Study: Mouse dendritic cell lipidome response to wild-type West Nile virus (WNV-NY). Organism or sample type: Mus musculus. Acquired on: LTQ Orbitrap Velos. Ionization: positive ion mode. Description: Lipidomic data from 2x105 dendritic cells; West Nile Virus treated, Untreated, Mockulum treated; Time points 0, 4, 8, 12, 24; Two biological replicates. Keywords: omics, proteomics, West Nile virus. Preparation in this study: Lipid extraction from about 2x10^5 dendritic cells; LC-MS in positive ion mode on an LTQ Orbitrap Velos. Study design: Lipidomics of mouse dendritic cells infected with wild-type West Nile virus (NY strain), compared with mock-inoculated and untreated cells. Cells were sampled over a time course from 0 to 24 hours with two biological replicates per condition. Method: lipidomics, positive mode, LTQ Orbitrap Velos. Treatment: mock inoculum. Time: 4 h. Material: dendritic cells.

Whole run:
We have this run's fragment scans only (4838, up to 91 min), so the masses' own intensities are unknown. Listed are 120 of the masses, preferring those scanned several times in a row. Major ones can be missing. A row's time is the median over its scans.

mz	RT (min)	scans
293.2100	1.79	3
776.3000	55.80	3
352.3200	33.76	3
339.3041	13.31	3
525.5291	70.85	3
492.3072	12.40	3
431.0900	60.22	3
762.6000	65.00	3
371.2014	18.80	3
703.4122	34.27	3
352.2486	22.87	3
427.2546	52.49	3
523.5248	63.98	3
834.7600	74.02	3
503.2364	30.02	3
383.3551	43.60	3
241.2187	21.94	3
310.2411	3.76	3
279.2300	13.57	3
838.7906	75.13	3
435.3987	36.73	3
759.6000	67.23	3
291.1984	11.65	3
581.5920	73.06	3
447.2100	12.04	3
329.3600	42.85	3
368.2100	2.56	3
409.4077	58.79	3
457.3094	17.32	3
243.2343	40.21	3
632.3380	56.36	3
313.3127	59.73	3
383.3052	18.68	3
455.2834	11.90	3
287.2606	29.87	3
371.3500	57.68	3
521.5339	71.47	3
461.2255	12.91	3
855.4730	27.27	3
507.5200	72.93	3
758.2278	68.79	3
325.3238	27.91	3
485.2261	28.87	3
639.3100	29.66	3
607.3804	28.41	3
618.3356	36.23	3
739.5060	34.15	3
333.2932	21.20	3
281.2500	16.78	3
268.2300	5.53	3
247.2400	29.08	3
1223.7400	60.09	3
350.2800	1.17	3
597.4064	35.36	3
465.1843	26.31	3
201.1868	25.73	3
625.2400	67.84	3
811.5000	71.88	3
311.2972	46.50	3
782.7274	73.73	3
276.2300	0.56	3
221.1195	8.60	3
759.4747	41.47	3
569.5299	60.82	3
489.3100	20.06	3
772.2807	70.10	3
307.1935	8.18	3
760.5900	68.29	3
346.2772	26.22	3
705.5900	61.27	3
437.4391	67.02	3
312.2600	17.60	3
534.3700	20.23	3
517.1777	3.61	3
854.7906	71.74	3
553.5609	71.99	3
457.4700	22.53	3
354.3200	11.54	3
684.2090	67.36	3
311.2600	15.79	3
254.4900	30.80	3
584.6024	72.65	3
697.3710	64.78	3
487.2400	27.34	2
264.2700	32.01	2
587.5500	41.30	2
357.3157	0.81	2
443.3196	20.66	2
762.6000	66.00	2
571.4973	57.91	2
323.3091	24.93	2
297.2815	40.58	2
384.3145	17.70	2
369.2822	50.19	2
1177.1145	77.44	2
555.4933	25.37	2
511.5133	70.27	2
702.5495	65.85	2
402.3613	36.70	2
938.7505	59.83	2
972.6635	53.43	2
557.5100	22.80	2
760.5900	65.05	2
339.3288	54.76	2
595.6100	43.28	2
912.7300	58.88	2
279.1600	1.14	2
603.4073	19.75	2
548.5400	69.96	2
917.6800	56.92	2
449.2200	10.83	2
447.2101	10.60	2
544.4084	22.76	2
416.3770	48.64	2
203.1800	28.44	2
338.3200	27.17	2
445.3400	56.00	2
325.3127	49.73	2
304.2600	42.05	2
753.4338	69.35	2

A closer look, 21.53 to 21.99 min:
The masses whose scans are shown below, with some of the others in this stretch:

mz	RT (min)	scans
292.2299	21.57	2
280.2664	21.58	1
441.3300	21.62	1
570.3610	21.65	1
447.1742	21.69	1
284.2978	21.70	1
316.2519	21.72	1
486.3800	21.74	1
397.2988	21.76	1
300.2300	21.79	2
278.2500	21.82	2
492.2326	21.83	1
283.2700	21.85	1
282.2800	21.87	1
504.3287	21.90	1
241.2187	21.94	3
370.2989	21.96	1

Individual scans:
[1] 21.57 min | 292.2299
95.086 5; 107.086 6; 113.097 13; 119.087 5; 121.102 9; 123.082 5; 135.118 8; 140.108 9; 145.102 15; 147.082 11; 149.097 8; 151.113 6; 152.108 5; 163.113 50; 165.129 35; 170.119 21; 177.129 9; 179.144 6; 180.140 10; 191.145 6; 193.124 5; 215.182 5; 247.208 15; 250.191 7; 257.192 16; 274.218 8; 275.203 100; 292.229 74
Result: Ion formula C18H30NO2+; adduct and structure open.
Peaks:
m/z 292.229 precursor
m/z 275.203 C18H27O2+ (loss of NH3)
m/z 274.218 C18H28NO+ (loss of H2O)
m/z 257.192 C18H25O+ (loss of H2O + NH3)
m/z 247.208 C17H27O+ (loss of CH3NO)
m/z 215.182 C16H23+ (loss of C2H7NO2)
m/z 193.124 C12H17O2+ (loss of C6H13N)
m/z 191.145 C13H19O+ (loss of C5H11NO)
m/z 180.140 C11H18NO+ (loss of C7H12O)
m/z 179.144 C12H19O+ (loss of C6H11NO)
m/z 177.129 C12H17O+ (loss of C6H13NO)
m/z 170.119 C9H16NO2+ (loss of C9H14)
m/z 165.129 C11H17O+ (loss of C7H13NO)
m/z 163.113 C11H15O+ (loss of C7H15NO)
m/z 152.108 C9H14NO+ (loss of C9H16O)
m/z 151.113 C10H15O+ (loss of C8H15NO)
m/z 149.097 C10H13O+ (loss of C8H17NO)
m/z 147.082 C10H11O+ (loss of C8H19NO)
m/z 145.102 C11H13+ (loss of C7H17NO2)
m/z 140.108 C8H14NO+ (loss of C10H16O)
m/z 135.118 C10H15+ (loss of C8H15NO2)
m/z 123.082 C8H11O+ (loss of C10H19NO)
m/z 121.102 C9H13+ (loss of C9H17NO2)
m/z 119.087 C9H11+ (loss of C9H19NO2)
m/z 113.097 C7H13O+ (loss of C11H17NO)
m/z 107.086 C8H11+ (loss of C10H19NO2)
m/z 95.086 C7H11+ (loss of C11H19NO2)

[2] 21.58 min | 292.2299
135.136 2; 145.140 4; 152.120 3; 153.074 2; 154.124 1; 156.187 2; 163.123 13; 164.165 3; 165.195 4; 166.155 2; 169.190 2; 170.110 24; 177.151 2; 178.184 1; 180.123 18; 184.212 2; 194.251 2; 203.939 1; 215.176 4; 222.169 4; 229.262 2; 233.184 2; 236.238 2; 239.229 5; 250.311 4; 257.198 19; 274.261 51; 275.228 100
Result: Tentative composition C18H30NO2+. Much of the strong signal is not assigned to this ion.

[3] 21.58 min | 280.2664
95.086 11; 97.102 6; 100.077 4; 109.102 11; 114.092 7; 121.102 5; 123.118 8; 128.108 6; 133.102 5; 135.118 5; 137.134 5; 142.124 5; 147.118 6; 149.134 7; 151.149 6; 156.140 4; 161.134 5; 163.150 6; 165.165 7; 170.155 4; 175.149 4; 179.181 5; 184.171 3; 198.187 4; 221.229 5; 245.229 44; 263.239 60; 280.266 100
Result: A weak lead: FA 18:2 amide, C18H33NO, [M+H]+.
Peaks:
m/z 280.266 precursor
m/z 263.239 C18H31O+ (loss of NH3)
m/z 245.229 C18H29+ (loss of H2O + NH3)
m/z 221.229 C16H29+ (loss of C2H5NO)
m/z 198.187 C12H24NO+ (loss of C6H10)
m/z 184.171 C11H22NO+ (loss of C7H12)
m/z 179.181 C13H23+ (loss of C5H11NO)
m/z 170.155 C10H20NO+ (loss of C8H14)
m/z 165.165 C12H21+ (loss of C6H13NO)
m/z 163.150 C12H19+ (loss of C6H15NO)
m/z 156.140 C9H18NO+ (loss of C9H16)
m/z 151.149 C11H19+ (loss of C7H15NO)
m/z 149.134 C11H17+ (loss of C7H17NO)
m/z 147.118 C11H15+
m/z 142.124 C8H16NO+ (loss of C10H18)
m/z 137.134 C10H17+ (loss of C8H17NO)
m/z 135.118 C10H15+ (loss of C8H19NO)
m/z 133.102 C10H13+
m/z 128.108 C7H14NO+ (loss of C11H20)
m/z 123.118 C9H15+ (loss of C9H19NO)
m/z 121.102 C9H13+ (loss of C9H21NO)
m/z 114.092 C6H12NO+ (loss of C12H22)
m/z 109.102 C8H13+ (loss of C10H21NO)
m/z 100.077 C5H10NO+ (loss of C13H24)
m/z 97.102 C7H13+ (loss of C11H21NO)
m/z 95.086 C7H11+ (loss of C11H23NO)

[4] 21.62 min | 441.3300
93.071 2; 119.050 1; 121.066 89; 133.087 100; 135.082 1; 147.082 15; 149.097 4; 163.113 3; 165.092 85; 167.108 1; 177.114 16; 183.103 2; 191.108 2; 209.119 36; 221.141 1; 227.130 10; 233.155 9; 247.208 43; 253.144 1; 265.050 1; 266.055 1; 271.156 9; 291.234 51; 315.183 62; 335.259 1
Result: Fragments with one fitting formula: 133.087 C6H13O3+, 121.066 C8H9O+. Often a marker: 133.087 (polyethylene glycol unit); isomers are possible.

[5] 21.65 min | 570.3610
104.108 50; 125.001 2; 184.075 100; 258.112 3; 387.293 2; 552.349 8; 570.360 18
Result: [M+H]+ of LPC 22:5, C30H52NO7P (rule-based lipid annotation).
Peaks:
m/z 570.360 precursor
m/z 552.349 C30H51NO6P+ (loss of H2O)
m/z 184.075 C5H15NO4P+
m/z 104.108 C5H14NO+

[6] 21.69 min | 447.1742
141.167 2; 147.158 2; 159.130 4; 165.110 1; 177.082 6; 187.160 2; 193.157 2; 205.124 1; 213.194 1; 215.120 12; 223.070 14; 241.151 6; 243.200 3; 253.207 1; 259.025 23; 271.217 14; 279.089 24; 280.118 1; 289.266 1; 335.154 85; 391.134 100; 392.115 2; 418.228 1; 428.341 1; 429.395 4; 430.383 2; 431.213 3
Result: Formula candidates: C21H27N4O5S+ 0.10.

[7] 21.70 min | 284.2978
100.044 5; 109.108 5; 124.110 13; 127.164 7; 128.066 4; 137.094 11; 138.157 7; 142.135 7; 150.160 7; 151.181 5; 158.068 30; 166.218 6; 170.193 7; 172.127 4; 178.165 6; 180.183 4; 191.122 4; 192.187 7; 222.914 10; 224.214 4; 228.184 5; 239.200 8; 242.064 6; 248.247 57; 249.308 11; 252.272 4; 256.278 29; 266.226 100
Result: Tentative composition C18H38NO+. Much of the strong signal is not assigned to this ion.

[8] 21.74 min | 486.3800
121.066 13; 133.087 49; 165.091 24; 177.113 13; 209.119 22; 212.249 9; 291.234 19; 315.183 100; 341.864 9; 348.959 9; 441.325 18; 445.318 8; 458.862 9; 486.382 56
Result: Fragments with one fitting formula: 133.087 C6H13O3+, 121.066 C8H9O+. Often a marker: 133.087 (polyethylene glycol unit); isomers are possible.

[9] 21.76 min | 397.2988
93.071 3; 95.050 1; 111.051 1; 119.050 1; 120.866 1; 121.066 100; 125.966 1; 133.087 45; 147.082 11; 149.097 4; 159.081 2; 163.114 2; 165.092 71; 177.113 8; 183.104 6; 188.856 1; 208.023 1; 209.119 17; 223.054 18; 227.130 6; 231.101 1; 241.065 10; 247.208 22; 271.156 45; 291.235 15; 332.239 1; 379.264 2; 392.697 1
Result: [M+H]+ of C23H40O5; a weak lead is nonoxynol 4, CCCCCCCCCc1ccc(OCCOCCOCCOCCO)cc1 or something close to it.
Peaks:
m/z 291.235 C19H31O2+ (loss of C4H10O3)
m/z 271.156 C14H23O5+ (loss of C9H18)
m/z 247.208 C17H27O+ (loss of C6H14O4)
m/z 227.130 C12H19O4+ (loss of C11H22O)
m/z 209.119 C12H17O3+ (loss of C11H24O2)
m/z 183.104 C10H15O3+
m/z 165.092 C10H13O2+
m/z 147.082 C10H11O+
m/z 121.066 C8H9O+
Possible structures for C23H40O5 [M+H]+ (probability):
nonoxynol 4, CCCCCCCCCc1ccc(OCCOCCOCCOCCO)cc1 (0.06)
CCCCCCC(C)(C)c1ccc(OCCOCCOCCOCCO)cc1 (0.06)
other (0.88)

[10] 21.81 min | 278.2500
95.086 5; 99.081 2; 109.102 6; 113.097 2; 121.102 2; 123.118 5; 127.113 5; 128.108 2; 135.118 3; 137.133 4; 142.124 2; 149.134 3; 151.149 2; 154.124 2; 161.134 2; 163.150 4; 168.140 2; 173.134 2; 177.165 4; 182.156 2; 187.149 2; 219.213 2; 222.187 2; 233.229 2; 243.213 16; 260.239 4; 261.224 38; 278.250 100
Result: Ion formula C18H32NO+; adduct and structure open.
Peaks:
m/z 278.250 precursor
m/z 261.224 C18H29O+ (loss of NH3)
m/z 260.239 C18H30N+ (loss of H2O)
m/z 243.213 C18H27+ (loss of H2O + NH3)
m/z 233.229 C17H29+ (loss of CH3NO)
m/z 222.187 C14H24NO+ (loss of C4H8)
m/z 219.213 C16H27+ (loss of C2H5NO)
m/z 182.156 C11H20NO+ (loss of C7H12)
m/z 177.165 C13H21+ (loss of C5H11NO)
m/z 168.140 C10H18NO+ (loss of C8H14)
m/z 163.150 C12H19+ (loss of C6H13NO)
m/z 161.134 C12H17+ (loss of C6H15NO)
m/z 154.124 C9H16NO+ (loss of C9H16)
m/z 151.149 C11H19+ (loss of C7H13NO)
m/z 149.134 C11H17+ (loss of C7H15NO)
m/z 142.124 C8H16NO+ (loss of C10H16)
m/z 137.133 C10H17+ (loss of C8H15NO)
m/z 135.118 C10H15+ (loss of C8H17NO)
m/z 128.108 C7H14NO+ (loss of C11H18)
m/z 127.113 C8H15O+ (loss of C10H17N)
m/z 123.118 C9H15+ (loss of C9H17NO)
m/z 121.102 C9H13+ (loss of C9H19NO)
m/z 113.097 C7H13O+ (loss of C11H19N)
m/z 109.102 C8H13+ (loss of C10H19NO)
m/z 99.081 C6H11O+ (loss of C12H21N)
m/z 95.086 C7H11+ (loss of C11H21NO)

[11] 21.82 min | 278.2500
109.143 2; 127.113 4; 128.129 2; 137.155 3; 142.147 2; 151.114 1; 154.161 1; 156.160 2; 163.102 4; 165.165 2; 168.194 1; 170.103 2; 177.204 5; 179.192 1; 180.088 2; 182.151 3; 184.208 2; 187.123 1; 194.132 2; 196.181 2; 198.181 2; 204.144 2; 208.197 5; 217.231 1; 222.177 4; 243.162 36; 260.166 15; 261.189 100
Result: Ion formula C18H32NO+; adduct and structure open. A better scan would help confirm this. Much of the strong signal is not assigned to this ion.

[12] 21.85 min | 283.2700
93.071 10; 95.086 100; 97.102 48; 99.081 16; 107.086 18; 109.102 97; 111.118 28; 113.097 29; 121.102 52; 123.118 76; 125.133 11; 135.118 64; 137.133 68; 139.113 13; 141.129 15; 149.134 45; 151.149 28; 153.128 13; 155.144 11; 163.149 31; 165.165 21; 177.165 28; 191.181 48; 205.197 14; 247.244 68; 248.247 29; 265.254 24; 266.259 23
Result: Unassigned.

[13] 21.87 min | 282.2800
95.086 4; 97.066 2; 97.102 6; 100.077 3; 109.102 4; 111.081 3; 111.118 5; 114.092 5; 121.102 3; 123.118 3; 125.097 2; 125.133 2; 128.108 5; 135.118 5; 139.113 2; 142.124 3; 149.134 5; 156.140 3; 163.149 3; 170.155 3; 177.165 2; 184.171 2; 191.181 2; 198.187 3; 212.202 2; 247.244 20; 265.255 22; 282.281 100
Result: A weak lead: FA 18:1 amide, C18H35NO, [M+H]+.
Peaks:
m/z 282.281 precursor
m/z 265.255 C18H33O+ (loss of NH3)
m/z 247.244 C18H31+ (loss of H2O + NH3)
m/z 212.202 C13H26NO+ (loss of C5H10)
m/z 198.187 C12H24NO+ (loss of C6H12)
m/z 184.171 C11H22NO+ (loss of C7H14)
m/z 170.155 C10H20NO+ (loss of C8H16)
m/z 156.140 C9H18NO+ (loss of C9H18)
m/z 149.134 C11H17+
m/z 142.124 C8H16NO+ (loss of C10H20)
m/z 139.113 C9H15O+ (loss of C9H21N)
m/z 135.118 C10H15+
m/z 128.108 C7H14NO+ (loss of C11H22)
m/z 125.133 C9H17+ (loss of C9H19NO)
m/z 125.097 C8H13O+ (loss of C10H23N)
m/z 123.118 C9H15+ (loss of C9H21NO)
m/z 121.102 C9H13+
m/z 114.092 C6H12NO+ (loss of C12H24)
m/z 111.118 C8H15+ (loss of C10H21NO)
m/z 111.081 C7H11O+ (loss of C11H25N)
m/z 109.102 C8H13+ (loss of C10H23NO)
m/z 100.077 C5H10NO+ (loss of C13H26)
m/z 97.102 C7H13+ (loss of C11H23NO)
m/z 97.066 C6H9O+ (loss of C12H27N)
m/z 95.086 C7H11+ (loss of C11H25NO)

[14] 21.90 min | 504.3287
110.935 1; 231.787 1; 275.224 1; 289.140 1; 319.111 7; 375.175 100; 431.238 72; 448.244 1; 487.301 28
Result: Tentative composition C29H47NO4P+.
Peaks:
m/z 487.301 C29H44O4P+ (loss of NH3)
m/z 431.238 C25H36O4P+ (loss of C4H11N)
m/z 375.175 C21H28O4P+ (loss of C8H19N)
m/z 319.111 C17H20O4P+ (loss of C12H27N)
Possible structures for C29H43O4P [M+NH4]+ (probability):
CC(C)(C)c1cc2c(c(C(C)(C)C)c1)OP(=O)(O)Oc1c(cc(C(C)(C)C)cc1C(C)(C)C)C2 (0.47)
other (0.53)

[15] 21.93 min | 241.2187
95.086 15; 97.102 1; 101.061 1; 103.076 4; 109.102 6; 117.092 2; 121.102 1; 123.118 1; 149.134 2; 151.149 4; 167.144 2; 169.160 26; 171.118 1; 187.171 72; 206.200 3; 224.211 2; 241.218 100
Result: Ion formula C15H29O2+; adduct and structure open. Likely class: Fatty Acyls.
Peaks:
m/z 241.218 precursor
m/z 187.171 C11H23O2+ (loss of C4H6)
m/z 169.160 C11H21O+ (loss of C4H8O)
m/z 151.149 C11H19+ (loss of C4H10O2)
m/z 109.102 C8H13+ (loss of C7H16O2)
m/z 103.076 C5H11O2+ (loss of C10H18)
m/z 95.086 C7H11+ (loss of C8H18O2)

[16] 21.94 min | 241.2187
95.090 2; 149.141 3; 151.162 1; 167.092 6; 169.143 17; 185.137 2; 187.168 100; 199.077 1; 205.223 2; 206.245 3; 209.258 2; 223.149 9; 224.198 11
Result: Ion formula C15H29O2+; adduct and structure open. A better scan would help confirm this.

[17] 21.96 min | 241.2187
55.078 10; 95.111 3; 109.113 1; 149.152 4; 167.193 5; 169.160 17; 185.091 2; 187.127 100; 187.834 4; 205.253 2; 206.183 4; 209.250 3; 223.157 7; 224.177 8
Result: Ion formula C15H29O2+; adduct and structure open. A better scan would help confirm this. Much of the strong signal is not assigned to this ion.

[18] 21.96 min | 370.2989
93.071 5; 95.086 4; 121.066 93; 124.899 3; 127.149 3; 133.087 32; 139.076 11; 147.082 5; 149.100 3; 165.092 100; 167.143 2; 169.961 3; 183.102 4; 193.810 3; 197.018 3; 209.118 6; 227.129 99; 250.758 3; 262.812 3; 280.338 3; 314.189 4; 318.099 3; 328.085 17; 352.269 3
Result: C21H40NO4+; most likely C21H36O4 as [M+NH4]+. No structure assigned.
Peaks:
m/z 227.129 C12H19O4+ (loss of C9H21N)
m/z 183.102 C10H15O3+ (loss of C11H25NO)
m/z 165.092 C10H13O2+
m/z 147.082 C10H11O+
m/z 139.076 C8H11O2+
m/z 121.066 C8H9O+
m/z 95.086 C7H11+
m/z 93.071 C7H9+
Possible structures for C21H36O4 [M+NH4]+ (probability):
CCCCCCC(C)(C)c1ccc(OCCOCCOCCO)cc1 (0.29)
other (0.71)

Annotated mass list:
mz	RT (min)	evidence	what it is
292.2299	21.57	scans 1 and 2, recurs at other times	C18H30NO2+ (perhaps background, or a peak's tail)
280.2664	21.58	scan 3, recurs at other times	tentatively FA 18:2 amide, C18H33NO [M+H]+, usually a lab contaminant (perhaps background, or a peak's tail)
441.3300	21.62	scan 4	unknown
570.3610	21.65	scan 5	LPC 22:5, C30H52NO7P [M+H]+
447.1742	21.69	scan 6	unknown
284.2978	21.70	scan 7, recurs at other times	tentatively C18H38NO+ (the spectrum may be mixed) (perhaps background, or a peak's tail)
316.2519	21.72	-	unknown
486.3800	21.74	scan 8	unknown
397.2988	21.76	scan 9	tentatively nonoxynol 4 or an isomer, C23H40O5 [M+H]+, usually a lab contaminant
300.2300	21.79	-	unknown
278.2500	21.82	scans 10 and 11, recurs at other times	C18H32NO+ (perhaps background, or a peak's tail)
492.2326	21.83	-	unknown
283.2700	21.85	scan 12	unknown
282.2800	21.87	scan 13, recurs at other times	tentatively FA 18:1 amide, C18H35NO [M+H]+, usually a lab contaminant (perhaps background, or a peak's tail)
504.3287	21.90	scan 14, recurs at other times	tentatively C29H47NO4P+ (perhaps background, or a peak's tail)
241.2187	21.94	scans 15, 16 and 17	C15H29O2+
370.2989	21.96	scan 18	probably C21H36O4 [M+NH4]+